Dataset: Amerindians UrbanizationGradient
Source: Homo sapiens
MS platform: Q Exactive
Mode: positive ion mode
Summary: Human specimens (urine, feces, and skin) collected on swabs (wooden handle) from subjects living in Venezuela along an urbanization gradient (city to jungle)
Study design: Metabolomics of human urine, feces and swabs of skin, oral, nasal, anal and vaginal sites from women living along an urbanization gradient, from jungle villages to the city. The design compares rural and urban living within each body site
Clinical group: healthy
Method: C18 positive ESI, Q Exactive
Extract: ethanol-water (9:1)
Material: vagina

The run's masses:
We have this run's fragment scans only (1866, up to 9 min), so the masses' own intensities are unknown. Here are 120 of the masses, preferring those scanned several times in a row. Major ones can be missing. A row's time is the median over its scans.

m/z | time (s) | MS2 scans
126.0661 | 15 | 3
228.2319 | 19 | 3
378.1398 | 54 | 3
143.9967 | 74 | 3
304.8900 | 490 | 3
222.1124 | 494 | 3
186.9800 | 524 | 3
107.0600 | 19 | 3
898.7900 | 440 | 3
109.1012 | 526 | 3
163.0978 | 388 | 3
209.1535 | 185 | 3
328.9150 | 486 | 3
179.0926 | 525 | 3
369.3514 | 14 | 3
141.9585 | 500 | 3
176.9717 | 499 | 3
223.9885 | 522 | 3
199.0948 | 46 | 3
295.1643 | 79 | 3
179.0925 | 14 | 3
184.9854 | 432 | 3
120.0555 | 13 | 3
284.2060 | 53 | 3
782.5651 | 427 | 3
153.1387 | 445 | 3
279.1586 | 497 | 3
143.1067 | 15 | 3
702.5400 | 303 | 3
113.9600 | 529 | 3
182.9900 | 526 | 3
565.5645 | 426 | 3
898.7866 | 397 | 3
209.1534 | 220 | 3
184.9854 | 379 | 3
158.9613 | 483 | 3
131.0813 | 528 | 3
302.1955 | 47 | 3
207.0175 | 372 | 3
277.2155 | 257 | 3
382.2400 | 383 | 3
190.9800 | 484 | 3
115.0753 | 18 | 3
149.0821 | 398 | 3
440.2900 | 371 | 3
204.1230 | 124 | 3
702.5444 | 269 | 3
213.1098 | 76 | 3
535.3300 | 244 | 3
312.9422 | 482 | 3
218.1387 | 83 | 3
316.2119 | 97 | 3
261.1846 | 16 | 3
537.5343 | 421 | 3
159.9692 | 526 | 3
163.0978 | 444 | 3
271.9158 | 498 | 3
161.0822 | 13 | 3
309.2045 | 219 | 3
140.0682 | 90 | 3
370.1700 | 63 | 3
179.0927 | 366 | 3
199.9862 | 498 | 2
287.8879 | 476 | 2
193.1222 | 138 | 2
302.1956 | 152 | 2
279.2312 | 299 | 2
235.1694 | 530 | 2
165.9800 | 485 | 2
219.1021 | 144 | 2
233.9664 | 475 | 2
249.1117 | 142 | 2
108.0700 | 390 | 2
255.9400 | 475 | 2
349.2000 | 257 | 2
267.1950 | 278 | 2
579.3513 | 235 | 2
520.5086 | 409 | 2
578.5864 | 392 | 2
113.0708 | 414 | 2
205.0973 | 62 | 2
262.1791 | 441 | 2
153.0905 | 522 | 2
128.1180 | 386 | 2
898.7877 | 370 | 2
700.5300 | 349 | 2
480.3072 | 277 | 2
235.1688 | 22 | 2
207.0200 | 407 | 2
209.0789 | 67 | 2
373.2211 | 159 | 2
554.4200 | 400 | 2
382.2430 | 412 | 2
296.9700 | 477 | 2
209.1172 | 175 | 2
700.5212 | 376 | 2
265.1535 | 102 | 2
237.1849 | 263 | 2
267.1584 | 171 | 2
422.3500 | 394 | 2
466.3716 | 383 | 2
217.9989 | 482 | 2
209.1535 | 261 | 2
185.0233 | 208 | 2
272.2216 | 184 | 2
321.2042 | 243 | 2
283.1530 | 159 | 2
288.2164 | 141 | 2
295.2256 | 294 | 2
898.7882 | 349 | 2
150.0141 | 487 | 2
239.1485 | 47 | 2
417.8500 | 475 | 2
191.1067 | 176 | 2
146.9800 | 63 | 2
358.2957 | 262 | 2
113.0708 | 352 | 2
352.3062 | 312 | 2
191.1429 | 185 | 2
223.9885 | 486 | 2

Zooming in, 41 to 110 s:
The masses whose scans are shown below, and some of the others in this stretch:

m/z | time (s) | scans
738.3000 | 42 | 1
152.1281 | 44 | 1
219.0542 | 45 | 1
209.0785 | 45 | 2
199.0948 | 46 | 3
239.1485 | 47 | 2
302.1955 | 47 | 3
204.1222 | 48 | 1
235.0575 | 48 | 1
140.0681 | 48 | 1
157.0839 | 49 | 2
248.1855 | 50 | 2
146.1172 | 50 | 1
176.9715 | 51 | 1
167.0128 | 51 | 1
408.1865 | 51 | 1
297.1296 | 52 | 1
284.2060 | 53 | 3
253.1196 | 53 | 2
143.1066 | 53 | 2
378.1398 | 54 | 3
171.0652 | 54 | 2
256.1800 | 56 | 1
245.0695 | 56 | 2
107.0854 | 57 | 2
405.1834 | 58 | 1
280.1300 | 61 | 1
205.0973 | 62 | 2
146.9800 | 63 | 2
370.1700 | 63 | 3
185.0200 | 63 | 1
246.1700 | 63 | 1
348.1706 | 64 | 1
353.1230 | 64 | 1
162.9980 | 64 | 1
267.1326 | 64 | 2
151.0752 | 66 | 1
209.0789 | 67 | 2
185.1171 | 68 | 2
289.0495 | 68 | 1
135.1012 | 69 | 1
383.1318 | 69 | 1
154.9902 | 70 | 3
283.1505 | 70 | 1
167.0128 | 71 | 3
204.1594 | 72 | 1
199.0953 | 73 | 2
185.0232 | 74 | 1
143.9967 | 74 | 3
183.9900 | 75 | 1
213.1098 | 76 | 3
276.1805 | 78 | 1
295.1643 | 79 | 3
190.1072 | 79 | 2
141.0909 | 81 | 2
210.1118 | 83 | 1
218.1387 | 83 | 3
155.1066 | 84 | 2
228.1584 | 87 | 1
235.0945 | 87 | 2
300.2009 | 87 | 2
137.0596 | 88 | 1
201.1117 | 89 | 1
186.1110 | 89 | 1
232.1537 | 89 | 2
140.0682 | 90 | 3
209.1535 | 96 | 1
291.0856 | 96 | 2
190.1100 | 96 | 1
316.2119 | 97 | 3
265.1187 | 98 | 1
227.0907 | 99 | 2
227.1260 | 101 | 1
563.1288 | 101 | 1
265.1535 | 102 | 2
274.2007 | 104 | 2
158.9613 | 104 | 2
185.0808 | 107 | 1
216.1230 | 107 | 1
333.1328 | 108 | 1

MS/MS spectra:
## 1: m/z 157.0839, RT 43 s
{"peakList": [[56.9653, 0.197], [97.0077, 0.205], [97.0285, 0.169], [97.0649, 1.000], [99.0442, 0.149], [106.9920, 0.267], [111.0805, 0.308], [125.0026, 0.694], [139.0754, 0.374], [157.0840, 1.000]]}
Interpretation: Unknown.

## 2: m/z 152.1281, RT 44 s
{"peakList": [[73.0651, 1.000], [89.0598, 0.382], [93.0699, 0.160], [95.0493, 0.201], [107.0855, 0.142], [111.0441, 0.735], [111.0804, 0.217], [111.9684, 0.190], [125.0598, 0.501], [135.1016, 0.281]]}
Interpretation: [M+NH4]+ of C6H14O3; best candidate, uncertain: 2-(2-Ethoxyethoxy)ethanol, CCOCCOCCO.

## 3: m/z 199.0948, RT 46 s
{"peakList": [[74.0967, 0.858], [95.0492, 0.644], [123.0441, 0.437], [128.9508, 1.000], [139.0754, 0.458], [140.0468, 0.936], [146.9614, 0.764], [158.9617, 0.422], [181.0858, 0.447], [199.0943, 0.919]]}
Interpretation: Not annotated.

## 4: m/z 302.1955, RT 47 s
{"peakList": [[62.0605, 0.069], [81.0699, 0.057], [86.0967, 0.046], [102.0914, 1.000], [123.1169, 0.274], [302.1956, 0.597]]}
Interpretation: [M+H]+ of C15H27NO5; best candidate, uncertain: CC1(C)CC(OC(=O)CCC(=O)O)CC(C)(C)N1CCO. Confidence 0.65.
Annotated peaks:
- m/z 62.0605 C2H8NO+
- m/z 81.0699 C6H9+
- m/z 86.0967 C5H12N+
- m/z 102.0914 C5H12NO+
- m/z 123.1169 C9H15+
- m/z 302.1956 C15H28NO5+ precursor
Candidates for C15H27NO5 [M+H]+, with the chance of each:
- CC1(C)CC(OC(=O)CCC(=O)O)CC(C)(C)N1CCO, p=0.65
- CC1(C)CC(O)CC(C)(C)N1CCOC(=O)CCC(=O)O, p=0.05
- CCON1C(C)(C)CC(OC(=O)CCC(=O)O)CC1(C)C, p=0.04
- CC(O)N1C(C)(C)CC(OC(=O)CCC(=O)O)CC1(C)C, p=0.03
- something else, p=0.23

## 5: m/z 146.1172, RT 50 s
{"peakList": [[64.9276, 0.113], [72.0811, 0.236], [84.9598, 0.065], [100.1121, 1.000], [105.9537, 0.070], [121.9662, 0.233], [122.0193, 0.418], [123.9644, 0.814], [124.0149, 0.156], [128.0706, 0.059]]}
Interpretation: Composition C7H16NO2+; not identified further. Some main peaks are unassigned, so the spectrum may be mixed.

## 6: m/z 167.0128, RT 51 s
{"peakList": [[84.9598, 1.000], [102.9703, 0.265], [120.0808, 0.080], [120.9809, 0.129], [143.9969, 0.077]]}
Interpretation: Likely calcium adduct ion: CaC5H7N2O2+. This scan alone may not settle the call. Confidence 0.84.

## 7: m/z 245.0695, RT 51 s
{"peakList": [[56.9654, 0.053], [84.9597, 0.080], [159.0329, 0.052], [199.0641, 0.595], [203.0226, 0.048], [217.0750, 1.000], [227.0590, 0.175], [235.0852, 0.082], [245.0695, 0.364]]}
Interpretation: Reads as metal adduct ion. Confidence 0.85.

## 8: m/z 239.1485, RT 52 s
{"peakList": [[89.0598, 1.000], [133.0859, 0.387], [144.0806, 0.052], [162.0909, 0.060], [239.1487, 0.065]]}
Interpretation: Likely pentaethylene glycol, OCCOCCOCCOCCOCCO (C10H22O6, [M+H]+). Confidence 0.88. Likely class: Organooxygen compounds.
Annotated peaks:
- m/z 89.0598 C4H9O2+ (*CCOCCO)
- m/z 133.0859 C6H13O3+ (*CCOCCOCCO)
- m/z 239.1487 C10H23O6+ precursor
Candidates for C10H22O6 [M+H]+, with the chance of each:
- pentaethylene glycol, OCCOCCOCCOCCOCCO, p=0.88
- something else, p=0.12

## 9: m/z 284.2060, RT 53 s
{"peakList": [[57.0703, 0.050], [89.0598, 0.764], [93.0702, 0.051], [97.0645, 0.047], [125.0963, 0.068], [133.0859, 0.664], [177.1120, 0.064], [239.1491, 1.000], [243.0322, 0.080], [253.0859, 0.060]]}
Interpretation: Likely formula C12H26O6 ([M+NH4]+, ion C12H30NO6+). Confidence 0.82.
Annotated peaks:
- m/z 57.0703 C4H9+
- m/z 89.0598 C4H9O2+
- m/z 93.0702 C7H9+
- m/z 97.0645 C6H9O+
- m/z 125.0963 C8H13O+
- m/z 133.0859 C6H13O3+
- m/z 239.1491 C10H23O6+
Candidates for C12H26O6 [M+NH4]+, with the chance of each:
- 3,6,9,12,15-Pentaoxaheptadecan-1-ol, CCOCCOCCOCCOCCOCCO, p=0.30
- something else, p=0.70

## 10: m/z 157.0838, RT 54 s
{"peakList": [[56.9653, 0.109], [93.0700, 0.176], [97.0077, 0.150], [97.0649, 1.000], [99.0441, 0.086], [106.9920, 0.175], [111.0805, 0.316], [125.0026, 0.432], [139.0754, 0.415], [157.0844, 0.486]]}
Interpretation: Comes out with scan 2, and together they fit one molecule, C6H14O3, as [M+NH4]+ there and [M+Na]+ here. So this ion is probably C6H14NaO3+.

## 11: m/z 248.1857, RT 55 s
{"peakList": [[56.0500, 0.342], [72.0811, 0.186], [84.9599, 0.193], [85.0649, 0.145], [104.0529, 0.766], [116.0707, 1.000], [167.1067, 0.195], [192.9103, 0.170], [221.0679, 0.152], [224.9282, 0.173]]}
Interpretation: Composition C12H26NO4+; not identified further. This scan alone may not settle the call. Confidence 0.97.
Annotated peaks:
- m/z 85.0649 C5H9O+
- m/z 167.1067 C10H15O2+

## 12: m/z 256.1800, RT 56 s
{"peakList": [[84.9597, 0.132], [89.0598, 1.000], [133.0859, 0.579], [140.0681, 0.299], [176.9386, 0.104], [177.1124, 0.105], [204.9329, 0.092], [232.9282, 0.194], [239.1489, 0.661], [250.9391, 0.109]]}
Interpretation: Not annotated.

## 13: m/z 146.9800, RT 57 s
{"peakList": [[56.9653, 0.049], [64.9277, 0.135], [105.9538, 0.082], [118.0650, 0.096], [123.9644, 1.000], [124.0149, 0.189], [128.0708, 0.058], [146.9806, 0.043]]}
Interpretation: Reads as inorganic or metal-containing ion. This scan alone may not settle the call. Confidence 0.78.

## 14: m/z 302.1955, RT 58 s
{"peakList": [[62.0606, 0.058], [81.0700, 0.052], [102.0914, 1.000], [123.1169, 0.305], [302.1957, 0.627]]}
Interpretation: [M+H]+ of C15H27NO5; best candidate, uncertain: CC1(C)CC(OC(=O)CCC(=O)O)CC(C)(C)N1CCO. Confidence 0.65.
Annotated peaks:
- m/z 62.0606 C2H8NO+
- m/z 81.0700 C6H9+
- m/z 102.0914 C5H12NO+
- m/z 123.1169 C9H15+
- m/z 302.1957 C15H28NO5+ precursor
Candidates for C15H27NO5 [M+H]+, with the chance of each:
- CC1(C)CC(OC(=O)CCC(=O)O)CC(C)(C)N1CCO, p=0.65
- CC1(C)CC(O)CC(C)(C)N1CCOC(=O)CCC(=O)O, p=0.05
- CCON1C(C)(C)CC(OC(=O)CCC(=O)O)CC1(C)C, p=0.04
- CC(O)N1C(C)(C)CC(OC(=O)CCC(=O)O)CC1(C)C, p=0.03
- something else, p=0.23

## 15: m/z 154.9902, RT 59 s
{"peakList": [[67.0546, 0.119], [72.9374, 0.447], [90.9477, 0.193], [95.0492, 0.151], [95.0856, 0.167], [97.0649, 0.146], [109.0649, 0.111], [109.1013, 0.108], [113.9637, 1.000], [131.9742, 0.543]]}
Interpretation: Likely iron adduct ion: FeC4H7N2O+. Confidence 0.96.

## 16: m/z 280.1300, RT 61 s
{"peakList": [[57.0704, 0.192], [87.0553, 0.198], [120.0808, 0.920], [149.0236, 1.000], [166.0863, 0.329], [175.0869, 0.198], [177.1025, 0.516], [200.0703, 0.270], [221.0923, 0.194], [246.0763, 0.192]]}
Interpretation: Likely asparaginyl-phenylalanine, NC(=O)CC(N)C(=O)NC(Cc1ccccc1)C(=O)O or a close isomer (C13H17N3O4, [M+H]+). Confidence 0.81. Likely class: Carboxylic acids and derivatives.
Annotated peaks:
- m/z 57.0704 C4H9+
- m/z 87.0553 C3H7N2O+
- m/z 120.0808 C8H10N+
- m/z 149.0236 C8H5O3+
- m/z 166.0863 C9H12NO2+
- m/z 175.0869 C10H11N2O+
- m/z 177.1025 C10H13N2O+
- m/z 200.0703 C12H10NO2+
- m/z 221.0923 C11H13N2O3+

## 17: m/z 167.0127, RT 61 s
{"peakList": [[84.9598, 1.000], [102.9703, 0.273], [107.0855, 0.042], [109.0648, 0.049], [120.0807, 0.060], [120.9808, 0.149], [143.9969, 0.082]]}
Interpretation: Reads as inorganic or metal-containing ion. Confidence 0.80.

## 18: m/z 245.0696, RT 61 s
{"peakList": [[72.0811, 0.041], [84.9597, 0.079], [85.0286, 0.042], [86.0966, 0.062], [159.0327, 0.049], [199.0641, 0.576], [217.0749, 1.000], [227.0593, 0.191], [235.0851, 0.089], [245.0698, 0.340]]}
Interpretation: Reads as metal adduct ion. Confidence 0.85.

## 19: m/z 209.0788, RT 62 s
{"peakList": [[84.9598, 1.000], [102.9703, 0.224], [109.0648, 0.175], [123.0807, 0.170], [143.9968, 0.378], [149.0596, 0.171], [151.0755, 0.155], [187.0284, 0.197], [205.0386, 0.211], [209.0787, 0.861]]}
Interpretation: Composition C9H14NaO4+; not identified further. Another ion of the same compound would help confirm this. Some main peaks are unassigned, so the spectrum may be mixed.

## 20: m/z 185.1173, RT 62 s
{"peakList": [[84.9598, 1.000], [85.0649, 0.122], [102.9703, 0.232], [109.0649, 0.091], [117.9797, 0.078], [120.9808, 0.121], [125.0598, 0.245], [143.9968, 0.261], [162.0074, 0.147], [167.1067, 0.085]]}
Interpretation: Likely formula C10H16O3 ([M+H]+, ion C10H17O3+). Some main peaks are unassigned, so the spectrum may be mixed.

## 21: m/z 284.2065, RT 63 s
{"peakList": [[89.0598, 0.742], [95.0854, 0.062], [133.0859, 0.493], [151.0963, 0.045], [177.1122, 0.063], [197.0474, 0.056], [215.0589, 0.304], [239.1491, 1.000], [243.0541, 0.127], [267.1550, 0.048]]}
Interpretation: Likely formula C12H26O6 ([M+NH4]+, ion C12H30NO6+). Confidence 0.86. Likely class: Organooxygen compounds.
Annotated peaks:
- m/z 89.0598 C4H9O2+
- m/z 95.0854 C7H11+
- m/z 133.0859 C6H13O3+
- m/z 151.0963 C6H15O4+
- m/z 239.1491 C10H23O6+
Candidates for C12H26O6 [M+NH4]+, with the chance of each:
- 3,6,9,12,15-Pentaoxaheptadecan-1-ol, CCOCCOCCOCCOCCOCCO, p=0.30
- something else, p=0.70

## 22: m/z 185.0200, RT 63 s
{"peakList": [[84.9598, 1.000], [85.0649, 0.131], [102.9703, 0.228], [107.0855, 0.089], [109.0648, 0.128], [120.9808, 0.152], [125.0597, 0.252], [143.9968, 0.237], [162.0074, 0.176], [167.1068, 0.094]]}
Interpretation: No annotation.

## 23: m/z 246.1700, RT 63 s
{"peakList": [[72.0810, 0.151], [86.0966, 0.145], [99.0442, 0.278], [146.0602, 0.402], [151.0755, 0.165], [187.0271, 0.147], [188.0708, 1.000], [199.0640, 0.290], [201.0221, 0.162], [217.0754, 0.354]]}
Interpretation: Best ion formula, uncertain: C12H24NO4+. This scan alone may not settle the call.

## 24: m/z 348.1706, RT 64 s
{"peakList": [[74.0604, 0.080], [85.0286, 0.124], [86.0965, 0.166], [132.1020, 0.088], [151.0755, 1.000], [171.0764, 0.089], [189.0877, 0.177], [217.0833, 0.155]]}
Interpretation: Small ions: 171.0764 C7H11N2O3+, 86.0965 C5H12N+, 85.0286 C4H5O2+, 74.0604 C3H8NO+. Possible markers: 86.0965 (leucine or isoleucine immonium).

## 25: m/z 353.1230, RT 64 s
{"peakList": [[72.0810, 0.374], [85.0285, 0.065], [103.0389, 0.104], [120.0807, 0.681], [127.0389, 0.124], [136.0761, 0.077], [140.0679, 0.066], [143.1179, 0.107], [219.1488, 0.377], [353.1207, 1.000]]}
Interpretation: Small ions: 136.0761 C8H10NO+, 120.0807 C8H10N+, 103.0389 C4H7O3+, 85.0285 C4H5O2+, 72.0810 C4H10N+. Possible markers: 120.0807 (phenylalanine immonium).

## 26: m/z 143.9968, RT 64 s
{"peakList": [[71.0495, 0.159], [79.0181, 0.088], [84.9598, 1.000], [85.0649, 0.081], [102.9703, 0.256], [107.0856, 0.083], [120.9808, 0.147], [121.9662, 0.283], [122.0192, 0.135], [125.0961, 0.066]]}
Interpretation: Reads as inorganic or metal-containing ion. Confidence 0.80.

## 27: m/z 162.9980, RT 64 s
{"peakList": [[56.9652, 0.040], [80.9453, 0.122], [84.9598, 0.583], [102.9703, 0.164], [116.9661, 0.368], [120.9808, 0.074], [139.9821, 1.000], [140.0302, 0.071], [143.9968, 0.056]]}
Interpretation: Reads as inorganic or metal-containing ion. This scan alone may not settle the call. Confidence 0.77.

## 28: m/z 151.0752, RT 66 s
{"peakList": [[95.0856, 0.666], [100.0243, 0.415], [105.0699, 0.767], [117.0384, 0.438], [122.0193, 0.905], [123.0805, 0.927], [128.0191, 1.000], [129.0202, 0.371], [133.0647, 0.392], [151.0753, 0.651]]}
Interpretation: Likely formula C9H10O2 ([M+H]+, ion C9H11O2+).

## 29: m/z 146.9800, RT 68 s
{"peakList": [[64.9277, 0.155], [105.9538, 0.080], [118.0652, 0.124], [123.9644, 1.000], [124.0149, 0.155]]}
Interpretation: Reads as inorganic or metal-containing ion. This scan alone may not settle the call. Confidence 0.78.

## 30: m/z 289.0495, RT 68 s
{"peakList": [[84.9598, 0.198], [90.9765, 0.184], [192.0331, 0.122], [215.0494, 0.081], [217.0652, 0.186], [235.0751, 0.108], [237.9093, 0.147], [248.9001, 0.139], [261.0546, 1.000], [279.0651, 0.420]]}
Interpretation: Best ion formula, uncertain: C10H13N2O6S+. This scan alone may not settle the call. Confidence 0.66.
Annotated peaks:
- m/z 192.0331 C6H10NO4S+
- m/z 215.0494 C8H11N2O3S+
- m/z 217.0652 C8H13N2O3S+
- m/z 261.0546 C9H13N2O5S+

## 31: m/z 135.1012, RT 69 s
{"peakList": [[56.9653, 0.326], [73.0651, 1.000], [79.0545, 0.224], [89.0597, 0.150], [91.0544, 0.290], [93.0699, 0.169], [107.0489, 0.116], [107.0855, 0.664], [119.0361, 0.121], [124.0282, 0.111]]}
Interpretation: [M+H]+ of C6H14O3; best candidate, uncertain: 2-(2-Ethoxyethoxy)ethanol, CCOCCOCCO.

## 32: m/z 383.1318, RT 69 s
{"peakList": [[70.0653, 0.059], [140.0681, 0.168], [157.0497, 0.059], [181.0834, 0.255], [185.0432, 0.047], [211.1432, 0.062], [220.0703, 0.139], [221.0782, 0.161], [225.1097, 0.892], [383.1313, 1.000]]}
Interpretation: Best ion formula, uncertain: C16H24NaO9+. Confidence 0.66.
Annotated peaks:
- m/z 157.0497 C7H9O4+
- m/z 181.0834 C8H14NaO3+
- m/z 185.0432 C6H10NaO5+
- m/z 220.0703 C10H13NaO4+•
- m/z 221.0782 C10H14NaO4+
- m/z 225.1097 C10H18NaO4+
- m/z 383.1313 C16H24NaO9+ precursor

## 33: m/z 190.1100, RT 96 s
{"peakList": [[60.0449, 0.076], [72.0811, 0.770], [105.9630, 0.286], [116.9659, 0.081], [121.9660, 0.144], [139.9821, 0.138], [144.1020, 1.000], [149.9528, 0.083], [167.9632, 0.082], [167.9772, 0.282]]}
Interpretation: Small ions: 72.0811 C4H10N+.

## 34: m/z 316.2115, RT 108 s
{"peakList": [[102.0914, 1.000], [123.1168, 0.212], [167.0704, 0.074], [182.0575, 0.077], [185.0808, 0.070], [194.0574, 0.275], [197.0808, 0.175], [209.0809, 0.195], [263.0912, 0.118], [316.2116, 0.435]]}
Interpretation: Likely formula C16H29NO5 ([M+H]+, ion C16H30NO5+). This scan alone may not settle the call. Confidence 0.91.
Annotated peaks:
- m/z 102.0914 C5H12NO+
- m/z 123.1168 C9H15+
- m/z 167.0704 C9H11O3+
- m/z 185.0808 C9H13O4+
- m/z 316.2116 C16H30NO5+ precursor
Candidates for C16H29NO5 [M+H]+, with the chance of each:
- COC(=O)CCC(=O)OCCN1C(C)(C)CC(O)CC1(C)C, p=0.40
- C=C(CC(=O)OC)OOCCN1C(C)(C)CC(O)CC1(C)C, p=0.04
- something else, p=0.56

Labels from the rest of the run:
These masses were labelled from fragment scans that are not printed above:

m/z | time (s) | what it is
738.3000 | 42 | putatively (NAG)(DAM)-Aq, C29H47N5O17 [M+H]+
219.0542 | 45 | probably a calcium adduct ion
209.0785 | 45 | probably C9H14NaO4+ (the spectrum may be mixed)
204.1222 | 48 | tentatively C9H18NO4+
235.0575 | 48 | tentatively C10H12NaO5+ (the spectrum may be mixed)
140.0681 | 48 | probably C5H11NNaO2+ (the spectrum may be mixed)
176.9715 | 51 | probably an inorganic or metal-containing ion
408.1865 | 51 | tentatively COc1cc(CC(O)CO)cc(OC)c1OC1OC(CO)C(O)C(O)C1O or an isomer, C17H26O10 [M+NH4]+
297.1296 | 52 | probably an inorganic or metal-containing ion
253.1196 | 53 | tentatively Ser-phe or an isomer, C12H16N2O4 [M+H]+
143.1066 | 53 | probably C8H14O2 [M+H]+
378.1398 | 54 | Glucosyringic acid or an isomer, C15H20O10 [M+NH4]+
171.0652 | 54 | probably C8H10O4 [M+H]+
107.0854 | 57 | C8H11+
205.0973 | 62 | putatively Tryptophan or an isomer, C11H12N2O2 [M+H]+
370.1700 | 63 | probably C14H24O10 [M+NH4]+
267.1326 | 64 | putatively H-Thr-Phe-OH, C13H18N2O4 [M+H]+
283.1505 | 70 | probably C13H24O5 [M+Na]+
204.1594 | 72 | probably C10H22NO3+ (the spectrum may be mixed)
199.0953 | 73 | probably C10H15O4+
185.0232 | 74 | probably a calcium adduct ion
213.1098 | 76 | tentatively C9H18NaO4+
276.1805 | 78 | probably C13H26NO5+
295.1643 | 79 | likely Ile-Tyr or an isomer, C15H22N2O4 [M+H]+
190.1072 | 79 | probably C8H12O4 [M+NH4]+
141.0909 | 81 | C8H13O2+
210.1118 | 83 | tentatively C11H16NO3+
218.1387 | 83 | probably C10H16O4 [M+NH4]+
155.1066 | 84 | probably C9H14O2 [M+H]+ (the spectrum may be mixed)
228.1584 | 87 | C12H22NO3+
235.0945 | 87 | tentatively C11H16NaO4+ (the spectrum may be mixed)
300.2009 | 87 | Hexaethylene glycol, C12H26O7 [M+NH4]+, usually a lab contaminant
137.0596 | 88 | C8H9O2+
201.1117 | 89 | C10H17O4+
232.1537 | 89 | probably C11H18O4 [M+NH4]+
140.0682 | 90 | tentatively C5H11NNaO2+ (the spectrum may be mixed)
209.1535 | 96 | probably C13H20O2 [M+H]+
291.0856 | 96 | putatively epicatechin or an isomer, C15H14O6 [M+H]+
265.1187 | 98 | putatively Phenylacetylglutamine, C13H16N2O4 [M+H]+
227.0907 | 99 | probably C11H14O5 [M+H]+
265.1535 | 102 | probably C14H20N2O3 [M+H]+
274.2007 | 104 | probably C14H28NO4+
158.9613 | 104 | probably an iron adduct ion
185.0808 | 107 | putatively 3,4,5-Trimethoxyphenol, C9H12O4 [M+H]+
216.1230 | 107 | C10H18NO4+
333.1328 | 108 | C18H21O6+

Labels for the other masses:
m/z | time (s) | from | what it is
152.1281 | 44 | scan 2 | tentatively 2-(2-Ethoxyethoxy)ethanol, C6H14O3 [M+NH4]+, usually a lab contaminant
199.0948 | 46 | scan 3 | unlabelled
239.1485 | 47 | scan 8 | likely pentaethylene glycol, C10H22O6 [M+H]+, usually a lab contaminant
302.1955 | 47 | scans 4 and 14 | tentatively CC1(C)CC(OC(=O)CCC(=O)O)CC(C)(C)N1CCO, C15H27NO5 [M+H]+, usually a lab contaminant
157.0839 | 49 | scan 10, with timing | probably [M+Na]+ of the molecule that gives 152.1281 (tentatively 2-(2-Ethoxyethoxy)ethanol), usually a lab contaminant
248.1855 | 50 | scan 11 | probably C12H26NO4+
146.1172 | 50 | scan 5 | probably C7H16NO2+ (the spectrum may be mixed)
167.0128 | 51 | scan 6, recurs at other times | probably a calcium adduct ion (perhaps background, or a peak's tail)
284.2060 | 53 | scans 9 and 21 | probably C12H26O6 [M+NH4]+
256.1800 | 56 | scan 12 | unlabelled
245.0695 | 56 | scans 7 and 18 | probably a metal adduct ion
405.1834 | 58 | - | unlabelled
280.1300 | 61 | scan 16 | likely asparaginyl-phenylalanine or an isomer, C13H17N3O4 [M+H]+
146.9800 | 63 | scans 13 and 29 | probably an inorganic or metal-containing ion
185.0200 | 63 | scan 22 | unlabelled
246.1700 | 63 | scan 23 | tentatively C12H24NO4+
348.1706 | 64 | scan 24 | unlabelled
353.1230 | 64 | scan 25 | unlabelled
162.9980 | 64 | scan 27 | probably an inorganic or metal-containing ion
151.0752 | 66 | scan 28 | probably C9H10O2 [M+H]+
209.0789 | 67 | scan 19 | probably C9H14NaO4+ (the spectrum may be mixed)
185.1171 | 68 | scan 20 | probably C10H16O3 [M+H]+ (the spectrum may be mixed)
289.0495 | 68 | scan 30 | tentatively C10H13N2O6S+
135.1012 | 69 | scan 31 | tentatively 2-(2-Ethoxyethoxy)ethanol, C6H14O3 [M+H]+, usually a lab contaminant
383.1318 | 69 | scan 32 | tentatively C16H24NaO9+
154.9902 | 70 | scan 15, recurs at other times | probably an iron adduct ion (perhaps background, or a peak's tail)
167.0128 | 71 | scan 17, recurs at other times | probably an inorganic or metal-containing ion (perhaps background, or a peak's tail)
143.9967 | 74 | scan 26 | probably an inorganic or metal-containing ion
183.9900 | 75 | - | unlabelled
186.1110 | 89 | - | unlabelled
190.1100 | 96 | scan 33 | unlabelled
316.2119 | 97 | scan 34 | probably C16H29NO5 [M+H]+
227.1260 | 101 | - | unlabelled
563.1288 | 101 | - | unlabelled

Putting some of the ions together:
- At 44 s, 2 masses probably come from one molecule, tentatively 2-(2-Ethoxyethoxy)ethanol (C6H14O3), usually a lab contaminant: 152.1281 [M+NH4]+ and 157.0839 [M+Na]+.